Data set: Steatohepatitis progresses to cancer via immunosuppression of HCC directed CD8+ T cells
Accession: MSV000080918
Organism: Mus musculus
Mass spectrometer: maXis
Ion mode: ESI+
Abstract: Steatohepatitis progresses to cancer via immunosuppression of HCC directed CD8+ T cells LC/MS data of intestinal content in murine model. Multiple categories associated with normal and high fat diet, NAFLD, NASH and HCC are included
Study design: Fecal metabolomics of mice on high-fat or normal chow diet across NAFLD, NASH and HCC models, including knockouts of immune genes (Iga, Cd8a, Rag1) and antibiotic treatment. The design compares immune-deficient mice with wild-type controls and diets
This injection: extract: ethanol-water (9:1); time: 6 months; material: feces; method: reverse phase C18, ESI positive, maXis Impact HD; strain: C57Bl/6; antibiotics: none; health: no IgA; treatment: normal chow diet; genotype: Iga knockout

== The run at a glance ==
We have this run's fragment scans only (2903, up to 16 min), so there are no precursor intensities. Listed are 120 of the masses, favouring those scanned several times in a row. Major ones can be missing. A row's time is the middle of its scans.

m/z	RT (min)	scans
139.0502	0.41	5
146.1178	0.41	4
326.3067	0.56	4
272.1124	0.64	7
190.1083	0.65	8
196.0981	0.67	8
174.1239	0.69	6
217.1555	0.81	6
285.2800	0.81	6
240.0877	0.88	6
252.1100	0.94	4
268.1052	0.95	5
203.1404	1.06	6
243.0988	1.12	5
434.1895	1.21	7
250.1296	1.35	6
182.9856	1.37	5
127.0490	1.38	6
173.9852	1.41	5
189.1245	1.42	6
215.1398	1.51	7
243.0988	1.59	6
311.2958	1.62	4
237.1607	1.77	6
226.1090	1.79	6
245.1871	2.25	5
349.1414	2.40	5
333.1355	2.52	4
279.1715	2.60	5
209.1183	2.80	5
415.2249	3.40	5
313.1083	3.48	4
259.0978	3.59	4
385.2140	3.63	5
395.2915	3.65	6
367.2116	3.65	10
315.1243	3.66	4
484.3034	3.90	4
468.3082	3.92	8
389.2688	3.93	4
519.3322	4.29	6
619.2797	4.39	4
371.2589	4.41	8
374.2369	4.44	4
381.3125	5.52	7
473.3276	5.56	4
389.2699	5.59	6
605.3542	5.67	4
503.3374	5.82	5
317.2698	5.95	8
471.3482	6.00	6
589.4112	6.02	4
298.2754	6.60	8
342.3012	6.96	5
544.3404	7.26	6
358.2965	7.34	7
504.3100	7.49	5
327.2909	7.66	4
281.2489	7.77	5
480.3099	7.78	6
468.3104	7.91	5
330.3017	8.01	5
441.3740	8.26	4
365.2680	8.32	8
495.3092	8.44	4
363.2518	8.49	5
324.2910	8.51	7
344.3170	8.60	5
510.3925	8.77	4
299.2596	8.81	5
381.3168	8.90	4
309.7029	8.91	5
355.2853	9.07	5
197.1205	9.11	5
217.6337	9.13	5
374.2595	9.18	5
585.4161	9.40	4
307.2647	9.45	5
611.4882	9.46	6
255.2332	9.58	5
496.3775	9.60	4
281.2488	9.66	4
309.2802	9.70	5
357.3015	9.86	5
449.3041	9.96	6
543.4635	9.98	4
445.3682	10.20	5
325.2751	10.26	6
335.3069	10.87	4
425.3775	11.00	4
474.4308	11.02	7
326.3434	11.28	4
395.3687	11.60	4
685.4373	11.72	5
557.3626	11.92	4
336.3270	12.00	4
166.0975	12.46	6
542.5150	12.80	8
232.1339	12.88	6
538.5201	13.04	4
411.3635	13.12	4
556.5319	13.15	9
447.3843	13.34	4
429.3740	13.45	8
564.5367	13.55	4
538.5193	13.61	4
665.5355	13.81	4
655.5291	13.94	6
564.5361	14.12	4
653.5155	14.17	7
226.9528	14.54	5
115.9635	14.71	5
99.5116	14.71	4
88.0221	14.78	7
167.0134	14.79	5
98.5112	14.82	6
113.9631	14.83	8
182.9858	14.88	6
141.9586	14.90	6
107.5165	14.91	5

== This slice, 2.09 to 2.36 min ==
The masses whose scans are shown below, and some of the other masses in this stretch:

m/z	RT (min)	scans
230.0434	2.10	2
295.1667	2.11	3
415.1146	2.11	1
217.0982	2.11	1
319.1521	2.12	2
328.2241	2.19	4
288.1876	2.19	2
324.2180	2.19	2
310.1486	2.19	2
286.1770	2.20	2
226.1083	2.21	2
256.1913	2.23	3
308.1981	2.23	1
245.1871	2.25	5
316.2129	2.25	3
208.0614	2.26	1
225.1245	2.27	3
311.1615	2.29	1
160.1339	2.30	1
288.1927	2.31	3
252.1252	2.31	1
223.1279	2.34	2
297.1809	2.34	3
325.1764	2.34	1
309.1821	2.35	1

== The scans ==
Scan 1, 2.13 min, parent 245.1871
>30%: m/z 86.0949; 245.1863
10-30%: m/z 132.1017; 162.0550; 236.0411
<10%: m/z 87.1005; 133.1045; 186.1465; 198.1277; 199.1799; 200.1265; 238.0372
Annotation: Composition C12H25N2O3+; not identified further. Some main peaks are unassigned, so the spectrum may be mixed.

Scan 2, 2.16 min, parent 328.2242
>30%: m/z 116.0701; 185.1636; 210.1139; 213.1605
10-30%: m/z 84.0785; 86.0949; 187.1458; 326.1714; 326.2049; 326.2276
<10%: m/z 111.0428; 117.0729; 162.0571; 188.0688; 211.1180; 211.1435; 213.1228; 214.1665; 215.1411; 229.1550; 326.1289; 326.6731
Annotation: Ion C16H30N3O4+, likely [M+H]+ of C16H29N3O4; structure open. This scan alone may not settle the call.
Possible structures for C16H29N3O4 [M+H]+ (probability):
  Ile-Val-Pro, CCC(C)C(N)C(=O)NC(C(=O)N1CCCC1C(=O)O)C(C)C (0.07)
  Leu-Val-Pro, CC(C)CC(N)C(=O)NC(C(=O)N1CCCC1C(=O)O)C(C)C (0.05)
  something else (0.88)

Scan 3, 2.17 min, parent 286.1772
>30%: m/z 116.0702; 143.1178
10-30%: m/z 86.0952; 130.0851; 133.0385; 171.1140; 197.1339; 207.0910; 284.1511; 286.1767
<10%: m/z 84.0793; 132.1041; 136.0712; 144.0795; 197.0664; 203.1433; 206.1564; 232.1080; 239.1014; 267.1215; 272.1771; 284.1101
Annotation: Assigned product ions: 143.1178 C7H15N2O+, 130.0851 C6H12NO2+, 116.0702 C5H10NO2+. Ion C13H24N3O4+, likely [M+H]+ of C13H23N3O4; structure open. Likely class: Carboxylic acids and derivatives.
Possible structures for C13H23N3O4 [M+H]+ (probability):
  Gly-Leu-Pro, CC(C)CC(NC(=O)CN)C(=O)N1CCCC1C(=O)O (0.14)
  Gly-Ile-Pro, CCC(C)C(NC(=O)CN)C(=O)N1CCCC1C(=O)O (0.12)
  Ala-Val-Pro, CC(N)C(=O)NC(C(=O)N1CCCC1C(=O)O)C(C)C (0.12)
  Ile-Gly-Pro, CCC(C)C(N)C(=O)NCC(=O)N1CCCC1C(=O)O (0.10)
  CC(C)CC(N)C(=O)NCC(=O)N1CCCC1C(=O)O (0.10)
  something else (0.42)

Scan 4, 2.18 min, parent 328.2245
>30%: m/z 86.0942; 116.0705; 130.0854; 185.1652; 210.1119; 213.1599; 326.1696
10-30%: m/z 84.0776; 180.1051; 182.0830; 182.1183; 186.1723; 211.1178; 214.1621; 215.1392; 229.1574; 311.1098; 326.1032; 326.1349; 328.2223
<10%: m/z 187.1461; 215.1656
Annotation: Ion C16H30N3O4+, likely [M+H]+ of C16H29N3O4; structure open. This scan alone may not settle the call.
Possible structures for C16H29N3O4 [M+H]+ (probability):
  Ile-Val-Pro, CCC(C)C(N)C(=O)NC(C(=O)N1CCCC1C(=O)O)C(C)C (0.07)
  Leu-Val-Pro, CC(C)CC(N)C(=O)NC(C(=O)N1CCCC1C(=O)O)C(C)C (0.05)
  something else (0.88)

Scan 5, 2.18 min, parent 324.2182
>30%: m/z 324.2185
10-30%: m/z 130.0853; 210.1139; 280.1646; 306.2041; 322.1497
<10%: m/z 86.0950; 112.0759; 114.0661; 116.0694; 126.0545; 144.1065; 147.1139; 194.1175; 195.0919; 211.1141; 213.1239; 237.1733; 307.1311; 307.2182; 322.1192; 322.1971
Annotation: By mass alone: 126.0545 C6H8NO2+, 114.0661 C4H8N3O+, 112.0759 C6H10NO+. Formula: undetermined. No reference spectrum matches.

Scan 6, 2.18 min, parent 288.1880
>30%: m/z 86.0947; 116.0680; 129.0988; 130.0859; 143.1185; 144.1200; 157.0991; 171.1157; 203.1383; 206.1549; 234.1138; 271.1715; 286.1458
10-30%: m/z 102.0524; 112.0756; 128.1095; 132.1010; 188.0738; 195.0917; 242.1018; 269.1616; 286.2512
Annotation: Formula: undetermined. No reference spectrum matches.

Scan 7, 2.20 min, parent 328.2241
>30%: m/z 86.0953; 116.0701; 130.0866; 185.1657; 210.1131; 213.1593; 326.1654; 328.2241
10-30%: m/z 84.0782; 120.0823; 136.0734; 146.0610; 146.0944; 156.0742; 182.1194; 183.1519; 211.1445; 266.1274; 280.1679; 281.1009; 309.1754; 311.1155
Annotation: Assigned ions: 213.1593 C11H21N2O2+, 210.1131 C11H16NO3+, 130.0866 C6H12NO2+, 116.0701 C5H10NO2+. Tentative composition C16H30N3O4+.

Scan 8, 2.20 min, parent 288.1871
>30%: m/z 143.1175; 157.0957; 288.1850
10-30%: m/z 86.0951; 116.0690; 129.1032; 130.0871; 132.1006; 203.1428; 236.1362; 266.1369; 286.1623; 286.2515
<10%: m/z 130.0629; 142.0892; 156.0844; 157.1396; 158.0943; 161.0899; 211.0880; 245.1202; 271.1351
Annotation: Formula: undetermined. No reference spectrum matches.

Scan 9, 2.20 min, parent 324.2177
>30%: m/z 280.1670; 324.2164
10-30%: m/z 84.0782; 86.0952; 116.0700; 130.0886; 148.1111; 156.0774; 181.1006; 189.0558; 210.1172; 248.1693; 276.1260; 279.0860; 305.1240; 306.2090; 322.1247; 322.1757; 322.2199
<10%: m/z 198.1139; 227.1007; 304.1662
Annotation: Composition C18H30NO4+; not identified further.

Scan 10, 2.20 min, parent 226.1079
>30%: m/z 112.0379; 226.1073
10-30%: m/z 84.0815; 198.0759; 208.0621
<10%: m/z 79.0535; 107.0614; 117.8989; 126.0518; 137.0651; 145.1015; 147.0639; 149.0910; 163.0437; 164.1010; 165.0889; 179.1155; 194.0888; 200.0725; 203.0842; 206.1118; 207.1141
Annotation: Precursor loses C2H4 to 198.0759. Tentative composition C11H16NO4+. This ion alone may not settle the call.

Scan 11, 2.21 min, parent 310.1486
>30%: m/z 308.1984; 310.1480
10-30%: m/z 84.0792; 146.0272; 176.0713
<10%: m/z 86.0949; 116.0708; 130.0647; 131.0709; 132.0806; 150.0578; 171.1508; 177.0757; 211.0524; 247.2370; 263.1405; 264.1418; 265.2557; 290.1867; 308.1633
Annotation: By mass alone: 132.0806 C9H10N+, 130.0647 C9H8N+. Formula: undetermined. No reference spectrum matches.

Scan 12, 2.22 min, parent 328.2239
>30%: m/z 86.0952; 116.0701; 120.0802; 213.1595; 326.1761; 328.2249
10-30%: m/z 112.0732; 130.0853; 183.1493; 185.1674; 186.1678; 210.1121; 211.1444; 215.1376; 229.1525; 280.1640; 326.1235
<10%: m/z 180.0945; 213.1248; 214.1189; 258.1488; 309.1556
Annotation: Tentative composition C16H30N3O4+.
Possible structures for C16H29N3O4 [M+H]+ (probability):
  Leu-Val-Pro, CC(C)CC(N)C(=O)NC(C(=O)N1CCCC1C(=O)O)C(C)C (0.14)
  Ile-Val-Pro, CCC(C)C(N)C(=O)NC(C(=O)N1CCCC1C(=O)O)C(C)C (0.14)
  Val-Ile-Pro, CCC(C)C(NC(=O)C(N)C(C)C)C(=O)N1CCCC1C(=O)O (0.07)
  Val-Leu-Pro, CC(C)CC(NC(=O)C(N)C(C)C)C(=O)N1CCCC1C(=O)O (0.06)
  something else (0.59)

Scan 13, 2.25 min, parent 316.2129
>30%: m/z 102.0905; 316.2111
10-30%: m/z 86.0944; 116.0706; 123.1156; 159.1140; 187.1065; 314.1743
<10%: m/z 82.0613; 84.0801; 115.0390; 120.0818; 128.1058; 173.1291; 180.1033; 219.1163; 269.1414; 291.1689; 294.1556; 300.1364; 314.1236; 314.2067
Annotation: Tentative composition C16H30NO5+.
Possible structures for C16H29NO5 [M+H]+ (probability):
  COC(=O)CCC(=O)OCCN1C(C)(C)CC(O)CC1(C)C (0.38)
  something else (0.62)

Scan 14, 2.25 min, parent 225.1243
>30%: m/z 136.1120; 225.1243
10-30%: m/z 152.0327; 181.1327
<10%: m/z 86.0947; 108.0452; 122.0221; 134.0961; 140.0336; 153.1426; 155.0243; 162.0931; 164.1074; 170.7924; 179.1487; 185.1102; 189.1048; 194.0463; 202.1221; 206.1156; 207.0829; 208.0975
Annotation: Precursor loses NH3 to 208.0975, CO2 to 181.1327. Tentative composition C11H17N2O3+.

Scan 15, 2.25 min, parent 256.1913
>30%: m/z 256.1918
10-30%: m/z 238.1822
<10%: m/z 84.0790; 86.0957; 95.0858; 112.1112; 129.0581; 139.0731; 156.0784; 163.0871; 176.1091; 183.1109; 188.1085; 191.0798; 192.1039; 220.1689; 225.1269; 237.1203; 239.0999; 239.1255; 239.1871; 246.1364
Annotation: Precursor loses 2 H2O to 220.1689. Tentative composition C14H26NO3+.

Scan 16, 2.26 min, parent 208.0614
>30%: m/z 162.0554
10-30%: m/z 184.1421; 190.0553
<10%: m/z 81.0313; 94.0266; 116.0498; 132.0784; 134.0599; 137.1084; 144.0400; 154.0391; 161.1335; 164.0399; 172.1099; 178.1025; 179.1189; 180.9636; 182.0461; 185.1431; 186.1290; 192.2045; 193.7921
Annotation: Precursor loses CH2O2 to 162.0554. Fragment formulas: 162.0554 C9H8NO2+, 134.0599 C8H8NO+, 116.0498 C8H6N+. Ion C10H10NO4+, likely [M+H]+ of C10H9NO4; structure open.

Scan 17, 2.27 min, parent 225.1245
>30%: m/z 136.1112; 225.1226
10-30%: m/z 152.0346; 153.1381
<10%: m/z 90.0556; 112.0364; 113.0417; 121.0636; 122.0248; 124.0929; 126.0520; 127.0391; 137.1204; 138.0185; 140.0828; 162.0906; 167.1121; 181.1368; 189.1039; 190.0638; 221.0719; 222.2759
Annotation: Tentative composition C11H17N2O3+.

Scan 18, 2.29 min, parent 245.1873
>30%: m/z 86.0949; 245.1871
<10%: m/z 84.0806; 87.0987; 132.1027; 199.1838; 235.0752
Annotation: Composition C12H25N2O3+; not identified further. This scan alone may not settle the call.

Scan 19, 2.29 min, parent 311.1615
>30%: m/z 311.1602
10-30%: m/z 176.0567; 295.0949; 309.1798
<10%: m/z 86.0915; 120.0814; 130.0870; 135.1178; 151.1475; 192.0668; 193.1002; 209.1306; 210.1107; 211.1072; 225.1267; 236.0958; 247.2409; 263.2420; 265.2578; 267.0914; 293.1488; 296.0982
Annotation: Precursor loses H2O to 293.1488. By mass alone: 151.1475 C11H19+. Formula: undetermined. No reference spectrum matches.

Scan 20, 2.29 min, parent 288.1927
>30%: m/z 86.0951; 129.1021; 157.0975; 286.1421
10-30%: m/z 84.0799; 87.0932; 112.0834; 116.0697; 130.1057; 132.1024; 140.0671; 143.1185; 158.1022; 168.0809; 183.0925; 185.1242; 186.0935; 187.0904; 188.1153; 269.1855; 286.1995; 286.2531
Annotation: Ion C13H26N3O4+, likely [M+H]+ of C13H25N3O4; structure open. This scan alone may not settle the call.
Possible structures for C13H25N3O4 [M+H]+ (probability):
  Gly-Ile-Val, CCC(C)C(NC(=O)CN)C(=O)NC(C(=O)O)C(C)C (0.12)
  Val-Gly-Ile, CCC(C)C(NC(=O)CNC(=O)C(N)C(C)C)C(=O)O (0.07)
  Gly-Val-Ile, CCC(C)C(NC(=O)C(NC(=O)CN)C(C)C)C(=O)O (0.04)
  Ile-Gly-Val, CCC(C)C(N)C(=O)NCC(=O)NC(C(=O)O)C(C)C (0.03)
  Val-Gly-Leu, CC(C)CC(NC(=O)CNC(=O)C(N)C(C)C)C(=O)O (0.03)
  something else (0.71)

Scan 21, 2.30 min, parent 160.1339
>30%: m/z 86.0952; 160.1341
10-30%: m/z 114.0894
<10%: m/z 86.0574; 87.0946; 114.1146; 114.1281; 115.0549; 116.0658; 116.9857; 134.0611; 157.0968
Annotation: Composition C8H18NO2+; not identified further. This scan alone may not settle the call.

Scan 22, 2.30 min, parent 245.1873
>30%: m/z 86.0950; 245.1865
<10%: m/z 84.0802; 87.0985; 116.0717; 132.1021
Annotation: Composition C12H25N2O3+; not identified further. This scan alone may not settle the call.

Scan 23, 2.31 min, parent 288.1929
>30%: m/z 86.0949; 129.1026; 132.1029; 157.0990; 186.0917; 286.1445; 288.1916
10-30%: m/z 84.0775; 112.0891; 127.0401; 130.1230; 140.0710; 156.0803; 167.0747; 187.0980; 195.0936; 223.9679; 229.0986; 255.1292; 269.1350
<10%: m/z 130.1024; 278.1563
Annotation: Composition C13H26N3O4+; not identified further. This scan alone may not settle the call.

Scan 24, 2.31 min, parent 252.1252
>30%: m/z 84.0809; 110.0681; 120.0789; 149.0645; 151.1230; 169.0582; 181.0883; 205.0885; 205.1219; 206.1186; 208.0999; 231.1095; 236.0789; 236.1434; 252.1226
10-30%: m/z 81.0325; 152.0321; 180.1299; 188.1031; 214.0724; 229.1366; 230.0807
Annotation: Precursor loses CH2O2 to 206.1186. Tentative composition C13H18NO4+. This scan alone may not settle the call.

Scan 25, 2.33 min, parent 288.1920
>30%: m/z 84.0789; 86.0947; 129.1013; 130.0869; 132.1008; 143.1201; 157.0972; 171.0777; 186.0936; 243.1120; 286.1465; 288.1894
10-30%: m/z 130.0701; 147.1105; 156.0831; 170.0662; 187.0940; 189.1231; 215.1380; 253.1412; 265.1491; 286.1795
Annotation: By mass alone: 157.0972 C7H13N2O2+. Formula: undetermined. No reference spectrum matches.

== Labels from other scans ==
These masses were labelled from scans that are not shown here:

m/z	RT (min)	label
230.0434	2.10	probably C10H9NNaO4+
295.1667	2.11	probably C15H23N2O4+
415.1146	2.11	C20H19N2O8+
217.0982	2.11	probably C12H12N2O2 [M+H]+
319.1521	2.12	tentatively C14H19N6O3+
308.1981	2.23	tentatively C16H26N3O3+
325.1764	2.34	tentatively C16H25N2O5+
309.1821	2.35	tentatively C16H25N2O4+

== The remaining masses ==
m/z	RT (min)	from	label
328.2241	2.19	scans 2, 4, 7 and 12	probably C16H29N3O4 [M+H]+
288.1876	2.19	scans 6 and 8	no label
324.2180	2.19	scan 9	probably C18H30NO4+
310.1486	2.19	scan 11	no label
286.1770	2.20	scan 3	probably C13H23N3O4 [M+H]+
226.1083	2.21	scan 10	tentatively C11H16NO4+
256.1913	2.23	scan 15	tentatively C14H26NO3+
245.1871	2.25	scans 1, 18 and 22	probably C12H25N2O3+ (the spectrum may be mixed)
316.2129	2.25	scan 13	tentatively C16H30NO5+
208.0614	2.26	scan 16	probably C10H9NO4 [M+H]+
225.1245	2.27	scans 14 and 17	tentatively C11H17N2O3+
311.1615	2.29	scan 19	no label
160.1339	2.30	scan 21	probably C8H18NO2+
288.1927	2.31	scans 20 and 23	probably C13H25N3O4 [M+H]+
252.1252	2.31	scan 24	tentatively C13H18NO4+
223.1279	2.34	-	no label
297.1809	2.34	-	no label